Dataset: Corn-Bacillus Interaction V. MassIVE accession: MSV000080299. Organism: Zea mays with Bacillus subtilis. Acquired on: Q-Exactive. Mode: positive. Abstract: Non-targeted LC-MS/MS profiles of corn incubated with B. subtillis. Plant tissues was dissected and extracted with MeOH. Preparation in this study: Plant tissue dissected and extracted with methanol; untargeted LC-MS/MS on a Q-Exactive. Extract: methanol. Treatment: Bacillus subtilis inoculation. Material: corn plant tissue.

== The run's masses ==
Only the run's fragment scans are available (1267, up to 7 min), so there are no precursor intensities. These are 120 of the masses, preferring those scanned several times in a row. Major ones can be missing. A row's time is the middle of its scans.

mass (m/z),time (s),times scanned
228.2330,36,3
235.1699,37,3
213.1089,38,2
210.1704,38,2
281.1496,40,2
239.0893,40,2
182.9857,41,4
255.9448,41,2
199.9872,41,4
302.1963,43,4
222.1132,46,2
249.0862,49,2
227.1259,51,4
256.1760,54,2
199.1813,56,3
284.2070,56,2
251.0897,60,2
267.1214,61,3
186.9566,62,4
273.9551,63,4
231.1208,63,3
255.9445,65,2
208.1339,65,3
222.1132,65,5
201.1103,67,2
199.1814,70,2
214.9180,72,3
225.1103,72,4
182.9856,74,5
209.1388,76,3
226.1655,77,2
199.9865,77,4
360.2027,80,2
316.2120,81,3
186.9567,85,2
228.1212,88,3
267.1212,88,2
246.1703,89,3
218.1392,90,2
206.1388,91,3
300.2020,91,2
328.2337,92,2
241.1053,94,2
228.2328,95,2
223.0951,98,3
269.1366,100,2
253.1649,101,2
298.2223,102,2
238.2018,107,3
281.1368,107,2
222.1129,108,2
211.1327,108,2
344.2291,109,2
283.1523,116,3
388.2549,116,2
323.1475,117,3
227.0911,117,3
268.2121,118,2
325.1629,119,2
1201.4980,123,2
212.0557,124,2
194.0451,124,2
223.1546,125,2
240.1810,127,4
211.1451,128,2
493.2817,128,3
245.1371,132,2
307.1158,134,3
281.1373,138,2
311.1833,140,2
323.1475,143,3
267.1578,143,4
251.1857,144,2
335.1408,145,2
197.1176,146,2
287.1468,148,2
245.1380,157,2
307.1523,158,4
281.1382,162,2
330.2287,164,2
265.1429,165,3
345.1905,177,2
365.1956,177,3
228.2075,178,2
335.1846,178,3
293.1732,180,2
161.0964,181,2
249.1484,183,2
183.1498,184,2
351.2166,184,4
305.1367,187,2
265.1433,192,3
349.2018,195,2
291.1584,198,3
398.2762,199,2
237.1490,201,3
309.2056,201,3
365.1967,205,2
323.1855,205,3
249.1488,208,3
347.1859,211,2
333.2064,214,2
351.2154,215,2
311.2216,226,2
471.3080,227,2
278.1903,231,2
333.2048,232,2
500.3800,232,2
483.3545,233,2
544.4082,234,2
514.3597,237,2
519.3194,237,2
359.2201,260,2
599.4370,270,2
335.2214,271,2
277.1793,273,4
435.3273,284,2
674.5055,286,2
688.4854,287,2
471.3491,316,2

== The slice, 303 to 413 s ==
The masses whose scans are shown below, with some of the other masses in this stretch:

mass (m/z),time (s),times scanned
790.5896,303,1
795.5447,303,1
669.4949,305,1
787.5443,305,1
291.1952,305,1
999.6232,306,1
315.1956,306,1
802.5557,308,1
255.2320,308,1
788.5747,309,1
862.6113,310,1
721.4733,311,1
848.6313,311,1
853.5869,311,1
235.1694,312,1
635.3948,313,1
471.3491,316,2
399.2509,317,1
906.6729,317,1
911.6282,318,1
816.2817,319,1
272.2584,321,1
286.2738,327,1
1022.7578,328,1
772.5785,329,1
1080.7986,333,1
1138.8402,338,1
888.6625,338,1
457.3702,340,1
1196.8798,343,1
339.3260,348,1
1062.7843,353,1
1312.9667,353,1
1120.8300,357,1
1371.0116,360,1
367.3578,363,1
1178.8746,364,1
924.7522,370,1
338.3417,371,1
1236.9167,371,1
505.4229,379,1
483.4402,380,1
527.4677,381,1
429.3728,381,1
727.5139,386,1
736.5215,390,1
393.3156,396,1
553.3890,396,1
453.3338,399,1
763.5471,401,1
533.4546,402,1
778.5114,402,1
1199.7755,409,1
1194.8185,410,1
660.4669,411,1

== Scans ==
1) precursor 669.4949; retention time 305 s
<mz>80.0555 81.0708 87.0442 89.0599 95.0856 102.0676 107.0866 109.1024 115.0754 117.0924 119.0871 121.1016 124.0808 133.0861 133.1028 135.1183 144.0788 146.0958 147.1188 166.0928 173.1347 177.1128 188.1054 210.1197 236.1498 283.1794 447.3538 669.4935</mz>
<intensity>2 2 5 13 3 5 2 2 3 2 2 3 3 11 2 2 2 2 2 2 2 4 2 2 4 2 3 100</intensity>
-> Fragments with one fitting formula: 146.0958 C10H12N+, 133.0861 C6H13O3+, 121.1016 C9H13+, 115.0754 C6H11O2+, 95.0856 C7H11+, 89.0599 C4H9O2+, 87.0442 C4H7O2+. Often a marker: 133.0861 (polyethylene glycol unit), 89.0599 (polyethylene glycol unit); isomers are possible.

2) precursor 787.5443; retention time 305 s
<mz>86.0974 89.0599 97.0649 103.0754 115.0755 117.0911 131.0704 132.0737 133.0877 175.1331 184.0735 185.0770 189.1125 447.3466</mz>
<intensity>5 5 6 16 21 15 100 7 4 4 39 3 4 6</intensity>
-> Fragments with one fitting formula: 131.0704 C6H11O3+, 117.0911 C6H13O2+, 115.0755 C6H11O2+, 103.0754 C5H11O2+, 97.0649 C6H9O+, 89.0599 C4H9O2+.

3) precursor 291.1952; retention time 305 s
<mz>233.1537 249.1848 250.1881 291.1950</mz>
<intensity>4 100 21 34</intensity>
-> The ion is C18H27O3+. Estimated probability 0.99.
Peak formulas, by exact mass:
249.1848 C16H25O2+
291.1950 C18H27O3+ precursor

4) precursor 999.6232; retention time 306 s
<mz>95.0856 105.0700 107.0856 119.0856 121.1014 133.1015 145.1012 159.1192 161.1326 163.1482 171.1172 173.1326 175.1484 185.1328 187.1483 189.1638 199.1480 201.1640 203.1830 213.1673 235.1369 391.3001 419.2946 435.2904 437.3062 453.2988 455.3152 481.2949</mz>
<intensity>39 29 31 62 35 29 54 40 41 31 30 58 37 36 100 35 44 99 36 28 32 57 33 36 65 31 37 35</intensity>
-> Fragments with one fitting formula: 173.1326 C13H17+, 171.1172 C13H15+, 163.1482 C12H19+, 161.1326 C12H17+, 145.1012 C11H13+, 133.1015 C10H13+, 121.1014 C9H13+, 119.0856 C9H11+, 107.0856 C8H11+, 105.0700 C8H9+, 95.0856 C7H11+.

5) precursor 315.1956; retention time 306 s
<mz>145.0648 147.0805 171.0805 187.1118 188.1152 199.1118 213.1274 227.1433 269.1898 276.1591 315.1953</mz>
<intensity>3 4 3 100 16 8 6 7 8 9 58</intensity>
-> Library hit: 1,4a-dimethyl-9-oxo-7-propan-2-yl-3,4,10,10a-tetrahydro-2H-phenanthrene-1-carboxylic acid; C20H26O3; [M+H]+; CC(C)c1ccc2c(c1)C(=O)CC1C(C)(C(=O)O)CCCC21C.
Peak formulas, by exact mass:
145.0648 C10H9O+
147.0805 C10H11O+
171.0805 C12H11O+
187.1118 C13H15O+
199.1118 C14H15O+
213.1274 C15H17O+
227.1433 C16H19O+
269.1898 C19H25O+
315.1953 C20H27O3+ precursor

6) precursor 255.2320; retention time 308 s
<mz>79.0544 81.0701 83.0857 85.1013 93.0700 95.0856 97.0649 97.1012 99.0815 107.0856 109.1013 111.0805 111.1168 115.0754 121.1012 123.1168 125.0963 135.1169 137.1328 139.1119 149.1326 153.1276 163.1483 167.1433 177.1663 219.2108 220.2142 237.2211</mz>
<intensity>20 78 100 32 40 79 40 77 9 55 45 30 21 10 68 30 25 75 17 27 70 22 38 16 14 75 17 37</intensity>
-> The ion is C16H31O2+. Estimated probability 1.00.
Peak formulas, by exact mass:
79.0544 C6H7+
81.0701 C6H9+
83.0857 C6H11+
85.1013 C6H13+
93.0700 C7H9+
95.0856 C7H11+
97.0649 C6H9O+
97.1012 C7H13+
99.0815 C6H11O+
107.0856 C8H11+
109.1013 C8H13+
111.0805 C7H11O+
111.1168 C8H15+
115.0754 C6H11O2+
121.1012 C9H13+
123.1168 C9H15+
125.0963 C8H13O+
135.1169 C10H15+
137.1328 C10H17+
139.1119 C9H15O+
153.1276 C10H17O+
167.1433 C11H19O+
219.2108 C16H27+
237.2211 C16H29O+

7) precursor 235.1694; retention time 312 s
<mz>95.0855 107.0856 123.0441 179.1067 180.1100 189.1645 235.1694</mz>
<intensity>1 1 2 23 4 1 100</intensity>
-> The ion is C15H23O2+. Estimated probability 1.00.
Peak formulas, by exact mass:
95.0855 C7H11+
123.0441 C7H7O2+
179.1067 C11H15O2+
235.1694 C15H23O2+ precursor

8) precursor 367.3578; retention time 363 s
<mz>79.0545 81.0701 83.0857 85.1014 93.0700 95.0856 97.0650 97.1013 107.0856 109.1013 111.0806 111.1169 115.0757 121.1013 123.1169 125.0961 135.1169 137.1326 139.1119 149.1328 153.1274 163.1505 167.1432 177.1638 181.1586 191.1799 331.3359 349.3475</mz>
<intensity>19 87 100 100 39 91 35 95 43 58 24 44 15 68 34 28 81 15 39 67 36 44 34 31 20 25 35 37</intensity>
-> A weak lead: FA 24:1, C24H46O2, [M+H]+. Estimated probability 0.54.
Peak formulas, by exact mass:
79.0545 C6H7+
81.0701 C6H9+
83.0857 C6H11+
85.1014 C6H13+
93.0700 C7H9+
95.0856 C7H11+
97.0650 C6H9O+
97.1013 C7H13+
107.0856 C8H11+
109.1013 C8H13+
111.0806 C7H11O+
111.1169 C8H15+
115.0757 C6H11O2+
121.1013 C9H13+
123.1169 C9H15+
125.0961 C8H13O+
135.1169 C10H15+
137.1326 C10H17+
139.1119 C9H15O+
149.1328 C11H17+
153.1274 C10H17O+
167.1432 C11H19O+
177.1638 C13H21+
181.1586 C12H21O+
191.1799 C14H23+
331.3359 C24H43+
349.3475 C24H45O+

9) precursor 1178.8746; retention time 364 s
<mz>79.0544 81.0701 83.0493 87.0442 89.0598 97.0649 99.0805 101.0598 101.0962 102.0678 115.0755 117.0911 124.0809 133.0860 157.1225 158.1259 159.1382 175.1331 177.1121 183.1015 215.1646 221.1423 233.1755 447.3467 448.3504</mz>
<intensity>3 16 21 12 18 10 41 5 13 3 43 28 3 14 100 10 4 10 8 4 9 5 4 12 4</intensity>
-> Fragments with one fitting formula: 157.1225 C9H17O2+, 133.0860 C6H13O3+, 117.0911 C6H13O2+, 115.0755 C6H11O2+, 101.0962 C6H13O+, 99.0805 C6H11O+, 97.0649 C6H9O+, 89.0598 C4H9O2+, 87.0442 C4H7O2+, 83.0493 C5H7O+, 81.0701 C6H9+. Often a marker: 89.0598 (polyethylene glycol unit); isomers are possible.

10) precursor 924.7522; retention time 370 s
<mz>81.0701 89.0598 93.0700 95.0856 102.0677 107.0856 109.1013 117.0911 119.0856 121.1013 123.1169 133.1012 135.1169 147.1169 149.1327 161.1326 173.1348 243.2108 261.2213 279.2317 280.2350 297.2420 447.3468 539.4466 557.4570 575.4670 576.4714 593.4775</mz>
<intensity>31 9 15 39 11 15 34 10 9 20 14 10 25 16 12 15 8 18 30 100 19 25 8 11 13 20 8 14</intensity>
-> Best ion formula, uncertain: C54H102NO10+.
Peak formulas, by exact mass:
81.0701 C6H9+
93.0700 C7H9+
95.0856 C7H11+
107.0856 C8H11+
109.1013 C8H13+
117.0911 C6H13O2+
119.0856 C9H11+
121.1013 C9H13+
123.1169 C9H15+
133.1012 C10H13+
135.1169 C10H15+
147.1169 C11H15+
149.1327 C11H17+
161.1326 C12H17+
243.2108 C18H27+
261.2213 C18H29O+
279.2317 C18H31O2+
297.2420 C18H33O3+
447.3468 C28H47O4+
575.4670 C36H63O5+
593.4775 C36H65O6+

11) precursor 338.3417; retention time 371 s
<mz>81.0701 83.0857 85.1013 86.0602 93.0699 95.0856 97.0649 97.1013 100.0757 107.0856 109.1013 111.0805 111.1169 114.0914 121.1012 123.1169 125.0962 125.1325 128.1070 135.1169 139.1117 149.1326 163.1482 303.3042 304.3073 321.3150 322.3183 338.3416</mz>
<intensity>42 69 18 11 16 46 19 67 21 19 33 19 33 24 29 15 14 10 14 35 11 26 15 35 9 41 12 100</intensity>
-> Ion C22H44NO+, likely [M+H]+ of C22H43NO; structure open. Estimated probability 0.98.
Peak formulas, by exact mass:
81.0701 C6H9+
83.0857 C6H11+
85.1013 C6H13+
86.0602 C4H8NO+
93.0699 C7H9+
95.0856 C7H11+
97.0649 C6H9O+
97.1013 C7H13+
100.0757 C5H10NO+
107.0856 C8H11+
109.1013 C8H13+
111.0805 C7H11O+
111.1169 C8H15+
114.0914 C6H12NO+
121.1012 C9H13+
123.1169 C9H15+
125.0962 C8H13O+
125.1325 C9H17+
128.1070 C7H14NO+
135.1169 C10H15+
139.1117 C9H15O+
149.1326 C11H17+
163.1482 C12H19+
303.3042 C22H39+
321.3150 C22H41O+
338.3416 C22H44NO+ precursor

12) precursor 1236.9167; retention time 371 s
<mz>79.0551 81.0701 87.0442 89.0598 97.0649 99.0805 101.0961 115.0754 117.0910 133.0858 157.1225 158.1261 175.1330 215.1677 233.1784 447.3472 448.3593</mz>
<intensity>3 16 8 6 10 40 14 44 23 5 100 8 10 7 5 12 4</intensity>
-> Fragments with one fitting formula: 157.1225 C9H17O2+, 117.0910 C6H13O2+, 115.0754 C6H11O2+, 101.0961 C6H13O+, 99.0805 C6H11O+, 97.0649 C6H9O+, 89.0598 C4H9O2+, 87.0442 C4H7O2+, 81.0701 C6H9+.

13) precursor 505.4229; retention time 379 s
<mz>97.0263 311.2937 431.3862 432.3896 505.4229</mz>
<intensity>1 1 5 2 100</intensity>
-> Ion C30H58NaO4+, likely [M+Na]+ of C30H58O4; structure open. Another ion of the same compound would help confirm this. Estimated probability 0.75.
Peak formulas, by exact mass:
97.0263 C3H6NaO2+
311.2937 C20H39O2+
431.3862 C27H52NaO2+
505.4229 C30H58NaO4+ precursor

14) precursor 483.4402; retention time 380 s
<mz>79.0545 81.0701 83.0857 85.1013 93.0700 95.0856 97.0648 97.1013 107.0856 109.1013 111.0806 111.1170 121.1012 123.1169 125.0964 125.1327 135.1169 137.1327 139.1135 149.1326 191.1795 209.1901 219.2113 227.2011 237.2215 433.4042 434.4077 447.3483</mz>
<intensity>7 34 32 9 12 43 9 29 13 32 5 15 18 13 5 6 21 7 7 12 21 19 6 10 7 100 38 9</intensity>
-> Elutes with scan 13, and together they fit one molecule, C30H58O4, as [M+Na]+ there and [M+H]+ here. That would make the ion C30H59O4+.
Peak formulas, by exact mass:
79.0545 C6H7+
81.0701 C6H9+
83.0857 C6H11+
85.1013 C6H13+
93.0700 C7H9+
95.0856 C7H11+
97.0648 C6H9O+
97.1013 C7H13+
107.0856 C8H11+
109.1013 C8H13+
111.0806 C7H11O+
111.1170 C8H15+
121.1012 C9H13+
123.1169 C9H15+
125.0964 C8H13O+
125.1327 C9H17+
135.1169 C10H15+
137.1327 C10H17+
149.1326 C11H17+
191.1795 C14H23+
209.1901 C14H25O+
219.2113 C16H27+
227.2011 C14H27O2+
237.2215 C16H29O+
433.4042 C29H53O2+

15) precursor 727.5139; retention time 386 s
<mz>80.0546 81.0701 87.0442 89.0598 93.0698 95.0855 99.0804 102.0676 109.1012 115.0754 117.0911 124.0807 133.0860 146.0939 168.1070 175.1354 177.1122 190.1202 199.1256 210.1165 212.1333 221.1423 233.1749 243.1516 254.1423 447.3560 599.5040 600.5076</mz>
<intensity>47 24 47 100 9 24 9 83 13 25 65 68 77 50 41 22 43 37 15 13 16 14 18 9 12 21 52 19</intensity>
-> Fragments with one fitting formula: 133.0860 C6H13O3+, 117.0911 C6H13O2+, 115.0754 C6H11O2+, 109.1012 C8H13+, 99.0804 C6H11O+, 95.0855 C7H11+, 93.0698 C7H9+, 89.0598 C4H9O2+, 87.0442 C4H7O2+, 81.0701 C6H9+. Often a marker: 133.0860 (polyethylene glycol unit), 89.0598 (polyethylene glycol unit); isomers are possible.

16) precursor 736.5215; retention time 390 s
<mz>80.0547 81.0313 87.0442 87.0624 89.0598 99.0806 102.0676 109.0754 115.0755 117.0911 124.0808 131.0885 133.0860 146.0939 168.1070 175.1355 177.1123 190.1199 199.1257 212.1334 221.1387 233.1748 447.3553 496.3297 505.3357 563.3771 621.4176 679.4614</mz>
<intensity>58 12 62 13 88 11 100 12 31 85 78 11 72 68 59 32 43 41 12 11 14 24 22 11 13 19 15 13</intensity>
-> Fragments with one fitting formula: 133.0860 C6H13O3+, 117.0911 C6H13O2+, 115.0755 C6H11O2+, 109.0754 C6H9N2+, 99.0806 C6H11O+, 89.0598 C4H9O2+, 87.0442 C4H7O2+. Often a marker: 133.0860 (polyethylene glycol unit), 89.0598 (polyethylene glycol unit); isomers are possible.

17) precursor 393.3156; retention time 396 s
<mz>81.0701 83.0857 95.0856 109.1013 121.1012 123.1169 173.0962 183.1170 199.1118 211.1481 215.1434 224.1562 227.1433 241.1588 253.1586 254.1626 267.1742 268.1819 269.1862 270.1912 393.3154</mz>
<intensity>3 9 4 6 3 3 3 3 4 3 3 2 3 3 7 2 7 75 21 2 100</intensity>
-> Best ion formula, uncertain: C28H41O+. This scan alone may not settle the call. Estimated probability 0.76.
Peak formulas, by exact mass:
81.0701 C6H9+
83.0857 C6H11+
95.0856 C7H11+
109.1013 C8H13+
199.1118 C14H15O+
211.1481 C16H19+
215.1434 C15H19O+
241.1588 C17H21O+
253.1586 C18H21O+
267.1742 C19H23O+
268.1819 C19H24O+•
393.3154 C28H41O+ precursor
Structure candidates for C28H40O [M+H]+, most likely first:
Ergosta-4,6,8(14),22-tetraen-3-one, CC(C)C(C)C=CC(C)C1CCC2=C3C=CC4=CC(=O)CCC4(C)C3CCC21C, p=0.38
not listed, p=0.62

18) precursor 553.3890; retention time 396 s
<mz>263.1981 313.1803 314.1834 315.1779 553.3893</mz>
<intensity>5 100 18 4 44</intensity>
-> Ion C30H58NaO5S+, likely [M+Na]+ of C30H58O5S; structure open. Estimated probability 0.71.
Peak formulas, by exact mass:
263.1981 C15H28NaO2+
313.1803 C15H30NaO3S+
553.3893 C30H58NaO5S+ precursor
Structure candidates for C30H58O5S [M+Na]+, most likely first:
Didodecyl 3,3'-sulphinylbispropionate, CCCCCCCCCCCCOC(=O)CC[S+]([O-])CCC(=O)OCCCCCCCCCCCC, p=0.37
not listed, p=0.63

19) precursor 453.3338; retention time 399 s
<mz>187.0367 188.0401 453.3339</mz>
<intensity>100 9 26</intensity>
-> Best ion formula, uncertain: C28H46NaO3+. Estimated probability 0.68.
Peak formulas, by exact mass:
187.0367 C9H8NaO3+
453.3339 C28H46NaO3+ precursor
Structure candidates for C28H46O3 [M+Na]+, most likely first:
Cc1cc(O)c(C=O)c2c1OC(C)(CCCC(C)CCCC(C)CCCC(C)C)CC2, p=0.18
CC1=C(C)C2=C(CCC(C)(CCCC(C)CCCC(C)CCCC(C)C)O2)C(=O)C1=O, p=0.10
Cc1c(O)cc2c(c1C=O)OC(C)(CCCC(C)CCCC(C)CCCC(C)C)CC2, p=0.07
CC(=CCC1=C(O)C(C)=C(C)C(=O)C1=O)CCCC(C)CCCC(C)CCCC(C)C, p=0.06
CC(=O)c1c(O)ccc2c1OC(C)(CCCC(C)CCCC(C)CCCC(C)C)CC2, p=0.05
not listed, p=0.54

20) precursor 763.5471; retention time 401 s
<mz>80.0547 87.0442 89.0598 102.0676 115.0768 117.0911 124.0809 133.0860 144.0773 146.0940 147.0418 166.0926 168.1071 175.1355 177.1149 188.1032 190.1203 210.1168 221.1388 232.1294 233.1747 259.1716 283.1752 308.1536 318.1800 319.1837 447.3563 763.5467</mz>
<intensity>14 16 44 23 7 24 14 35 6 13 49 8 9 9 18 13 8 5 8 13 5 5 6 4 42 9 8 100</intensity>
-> Fragments with one fitting formula: 133.0860 C6H13O3+, 117.0911 C6H13O2+, 89.0598 C4H9O2+, 87.0442 C4H7O2+. Often a marker: 133.0860 (polyethylene glycol unit), 89.0598 (polyethylene glycol unit); isomers are possible.

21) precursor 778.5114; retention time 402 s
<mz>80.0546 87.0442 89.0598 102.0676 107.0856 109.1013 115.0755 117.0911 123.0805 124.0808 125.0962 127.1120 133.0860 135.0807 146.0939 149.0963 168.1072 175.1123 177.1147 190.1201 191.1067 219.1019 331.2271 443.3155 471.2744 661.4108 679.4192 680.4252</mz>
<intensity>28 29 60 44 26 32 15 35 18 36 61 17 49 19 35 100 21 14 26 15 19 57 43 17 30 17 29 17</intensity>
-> Best ion formula, uncertain: C43H72NO11+. This scan alone may not settle the call. Estimated probability 0.69.
Peak formulas, by exact mass:
87.0442 C4H7O2+
107.0856 C8H11+
109.1013 C8H13+
115.0755 C6H11O2+
117.0911 C6H13O2+
123.0805 C8H11O+
125.0962 C8H13O+
127.1120 C8H15O+
135.0807 C9H11O+
149.0963 C10H13O+
175.1123 C12H15O+
191.1067 C12H15O2+
219.1019 C13H15O3+
331.2271 C21H31O3+
443.3155 C28H43O4+
471.2744 C28H39O6+
661.4108 C41H57O7+
679.4192 C41H59O8+

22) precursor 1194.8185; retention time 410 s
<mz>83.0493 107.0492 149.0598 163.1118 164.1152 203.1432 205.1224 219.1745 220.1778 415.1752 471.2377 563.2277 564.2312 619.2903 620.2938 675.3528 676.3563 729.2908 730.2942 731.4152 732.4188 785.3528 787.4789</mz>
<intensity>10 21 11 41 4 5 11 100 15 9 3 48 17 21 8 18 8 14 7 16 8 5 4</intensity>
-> Likely Antioxidant 1010, CC(C)(C)c1cc(CCC(=O)OCC(COC(=O)CCc2cc(C(C)(C)C)c(O)c(C(C)(C)C)c2)(COC(=O)CCc2cc(C(C)(C)C)c(O)c(C(C)(C)C)c2)COC(=O)CCc2cc(C(C)(C)C)c(O)c(C(C)(C)C)c2)cc(C(C)(C)C)c1O (C73H108O12, [M+NH4]+). Estimated probability 0.84.
Peak formulas, by exact mass:
83.0493 C5H7O+
107.0492 C7H7O+ hydroxybenzyl
149.0598 C9H9O2+
163.1118 C11H15O+
203.1432 C14H19O+
205.1224 C13H17O2+
219.1745 C15H23O+ (piece *Cc1cc(C(C)(C)C)c(O)c(C(C)(C)C)c1)
415.1752 C23H27O7+
675.3528 C40H51O9+
729.2908 C41H45O12+
731.4152 C44H59O9+
785.3528 C45H53O12+
Structure candidates for C73H108O12 [M+NH4]+, most likely first:
Antioxidant 1010, CC(C)(C)c1cc(CCC(=O)OCC(COC(=O)CCc2cc(C(C)(C)C)c(O)c(C(C)(C)C)c2)(COC(=O)CCc2cc(C(C)(C)C)c(O)c(C(C)(C)C)c2)COC(=O)CCc2cc(C(C)(C)C)c(O)c(C(C)(C)C)c2)cc(C(C)(C)C)c1O, p=0.84
not listed, p=0.16

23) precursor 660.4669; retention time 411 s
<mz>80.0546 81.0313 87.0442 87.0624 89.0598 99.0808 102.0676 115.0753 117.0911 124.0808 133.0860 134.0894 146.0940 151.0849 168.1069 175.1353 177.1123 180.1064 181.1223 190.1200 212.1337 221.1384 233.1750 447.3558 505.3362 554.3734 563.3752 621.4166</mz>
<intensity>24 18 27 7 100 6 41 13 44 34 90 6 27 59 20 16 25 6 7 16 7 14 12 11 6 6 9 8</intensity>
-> Fragments with one fitting formula: 133.0860 C6H13O3+, 117.0911 C6H13O2+, 115.0753 C6H11O2+, 99.0808 C6H11O+, 89.0598 C4H9O2+, 87.0442 C4H7O2+. Often a marker: 133.0860 (polyethylene glycol unit), 89.0598 (polyethylene glycol unit); isomers are possible.

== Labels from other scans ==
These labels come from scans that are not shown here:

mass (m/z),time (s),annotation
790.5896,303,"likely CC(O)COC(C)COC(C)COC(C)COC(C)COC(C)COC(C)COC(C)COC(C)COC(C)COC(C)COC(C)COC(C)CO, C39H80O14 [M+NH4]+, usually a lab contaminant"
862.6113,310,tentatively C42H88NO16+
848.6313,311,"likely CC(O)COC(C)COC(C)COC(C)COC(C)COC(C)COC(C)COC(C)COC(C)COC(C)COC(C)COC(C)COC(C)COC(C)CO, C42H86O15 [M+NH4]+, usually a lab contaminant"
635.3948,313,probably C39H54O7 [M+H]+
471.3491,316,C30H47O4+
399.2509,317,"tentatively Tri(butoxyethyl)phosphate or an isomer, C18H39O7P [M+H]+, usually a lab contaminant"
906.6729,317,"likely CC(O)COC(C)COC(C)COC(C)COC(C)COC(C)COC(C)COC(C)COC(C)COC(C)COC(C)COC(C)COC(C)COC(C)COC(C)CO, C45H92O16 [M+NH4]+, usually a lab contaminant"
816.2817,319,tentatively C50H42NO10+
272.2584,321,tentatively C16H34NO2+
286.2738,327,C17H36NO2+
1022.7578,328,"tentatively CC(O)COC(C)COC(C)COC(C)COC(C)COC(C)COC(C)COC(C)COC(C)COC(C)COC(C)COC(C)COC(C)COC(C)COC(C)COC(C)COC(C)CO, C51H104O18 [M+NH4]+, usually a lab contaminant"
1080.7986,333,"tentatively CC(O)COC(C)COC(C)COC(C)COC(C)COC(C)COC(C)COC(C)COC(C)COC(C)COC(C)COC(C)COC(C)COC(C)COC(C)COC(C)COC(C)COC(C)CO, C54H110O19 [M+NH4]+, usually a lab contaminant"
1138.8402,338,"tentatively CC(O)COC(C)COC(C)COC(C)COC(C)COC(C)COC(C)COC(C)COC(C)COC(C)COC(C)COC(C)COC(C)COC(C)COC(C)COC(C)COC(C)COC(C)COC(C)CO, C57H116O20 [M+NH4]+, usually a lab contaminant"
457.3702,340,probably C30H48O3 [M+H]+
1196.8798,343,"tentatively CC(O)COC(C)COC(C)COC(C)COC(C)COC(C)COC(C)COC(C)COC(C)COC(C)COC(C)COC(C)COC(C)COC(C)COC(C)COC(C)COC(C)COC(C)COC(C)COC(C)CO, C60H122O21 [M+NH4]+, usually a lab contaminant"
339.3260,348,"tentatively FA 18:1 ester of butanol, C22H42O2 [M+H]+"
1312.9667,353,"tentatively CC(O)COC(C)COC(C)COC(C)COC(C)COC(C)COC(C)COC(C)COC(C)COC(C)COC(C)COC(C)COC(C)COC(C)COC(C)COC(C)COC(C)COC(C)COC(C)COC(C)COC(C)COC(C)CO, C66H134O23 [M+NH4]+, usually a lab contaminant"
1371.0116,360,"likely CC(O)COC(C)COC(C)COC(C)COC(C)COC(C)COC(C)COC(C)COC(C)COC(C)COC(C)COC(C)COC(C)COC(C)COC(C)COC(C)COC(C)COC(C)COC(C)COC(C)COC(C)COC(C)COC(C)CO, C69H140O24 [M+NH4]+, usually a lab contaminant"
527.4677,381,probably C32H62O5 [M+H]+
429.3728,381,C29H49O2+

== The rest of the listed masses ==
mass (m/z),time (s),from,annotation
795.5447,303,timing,"probably [M+Na]+ of the molecule that gives 790.5896 (C39H80O14), usually a lab contaminant"
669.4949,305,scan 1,unknown
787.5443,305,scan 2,unknown
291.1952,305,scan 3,C18H27O3+
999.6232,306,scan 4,unknown
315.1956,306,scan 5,"putatively 1,4a-dimethyl-9-oxo-7-propan-2-yl-3,4,10,10a-tetrahydro-2H-phenanthrene-1-carboxylic acid, C20H26O3 [M+H]+"
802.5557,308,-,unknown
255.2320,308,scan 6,C16H31O2+
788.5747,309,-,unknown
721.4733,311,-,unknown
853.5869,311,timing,"probably [M+Na]+ of the molecule that gives 848.6313 (C42H86O15), usually a lab contaminant"
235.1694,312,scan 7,C15H23O2+
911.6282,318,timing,"probably [M+Na]+ of the molecule that gives 906.6729 (C45H92O16), usually a lab contaminant"
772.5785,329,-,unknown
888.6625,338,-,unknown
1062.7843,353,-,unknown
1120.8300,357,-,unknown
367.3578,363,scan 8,"tentatively FA 24:1, C24H46O2 [M+H]+"
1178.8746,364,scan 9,unknown
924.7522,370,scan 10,tentatively C54H102NO10+
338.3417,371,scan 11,probably C22H43NO [M+H]+
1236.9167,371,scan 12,unknown
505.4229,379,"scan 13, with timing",probably [M+Na]+ of the molecule that gives 483.4402 (C30H58O4)
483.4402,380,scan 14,probably C30H58O4 [M+H]+
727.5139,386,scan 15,unknown
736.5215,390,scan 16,unknown
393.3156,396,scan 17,tentatively C28H41O+
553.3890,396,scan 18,probably C30H58O5S [M+Na]+
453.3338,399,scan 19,tentatively C28H46NaO3+
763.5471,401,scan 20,unknown
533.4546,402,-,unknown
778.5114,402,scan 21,tentatively C43H72NO11+
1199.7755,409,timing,"probably [M+Na]+ of the molecule that gives 1194.8185 (likely Antioxidant 1010), usually a lab contaminant"
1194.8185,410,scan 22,"likely Antioxidant 1010, C73H108O12 [M+NH4]+, usually a lab contaminant"
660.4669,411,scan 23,unknown

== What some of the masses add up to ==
- At 303 s, 2 masses probably come from one molecule, likely CC(O)COC(C)COC(C)COC(C)COC(C)COC(C)COC(C)COC(C)COC(C)COC(C)COC(C)COC(C)COC(C)CO (C39H80O14), usually a lab contaminant: 790.5896 [M+NH4]+ and 795.5447 [M+Na]+.
- At 311 s, 2 masses probably come from one molecule, likely CC(O)COC(C)COC(C)COC(C)COC(C)COC(C)COC(C)COC(C)COC(C)COC(C)COC(C)COC(C)COC(C)COC(C)CO (C42H86O15), usually a lab contaminant: 848.6313 [M+NH4]+ and 853.5869 [M+Na]+.
- At 317 s, 2 masses probably come from one molecule, likely CC(O)COC(C)COC(C)COC(C)COC(C)COC(C)COC(C)COC(C)COC(C)COC(C)COC(C)COC(C)COC(C)COC(C)COC(C)CO (C45H92O16), usually a lab contaminant: 906.6729 [M+NH4]+ and 911.6282 [M+Na]+.
- At 380 s, 2 masses probably come from one molecule, C30H58O4: 483.4402 [M+H]+ and 505.4229 [M+Na]+.
- At 410 s, 2 masses probably come from one molecule, likely Antioxidant 1010 (C73H108O12), usually a lab contaminant: 1194.8185 [M+NH4]+ and 1199.7755 [M+Na]+.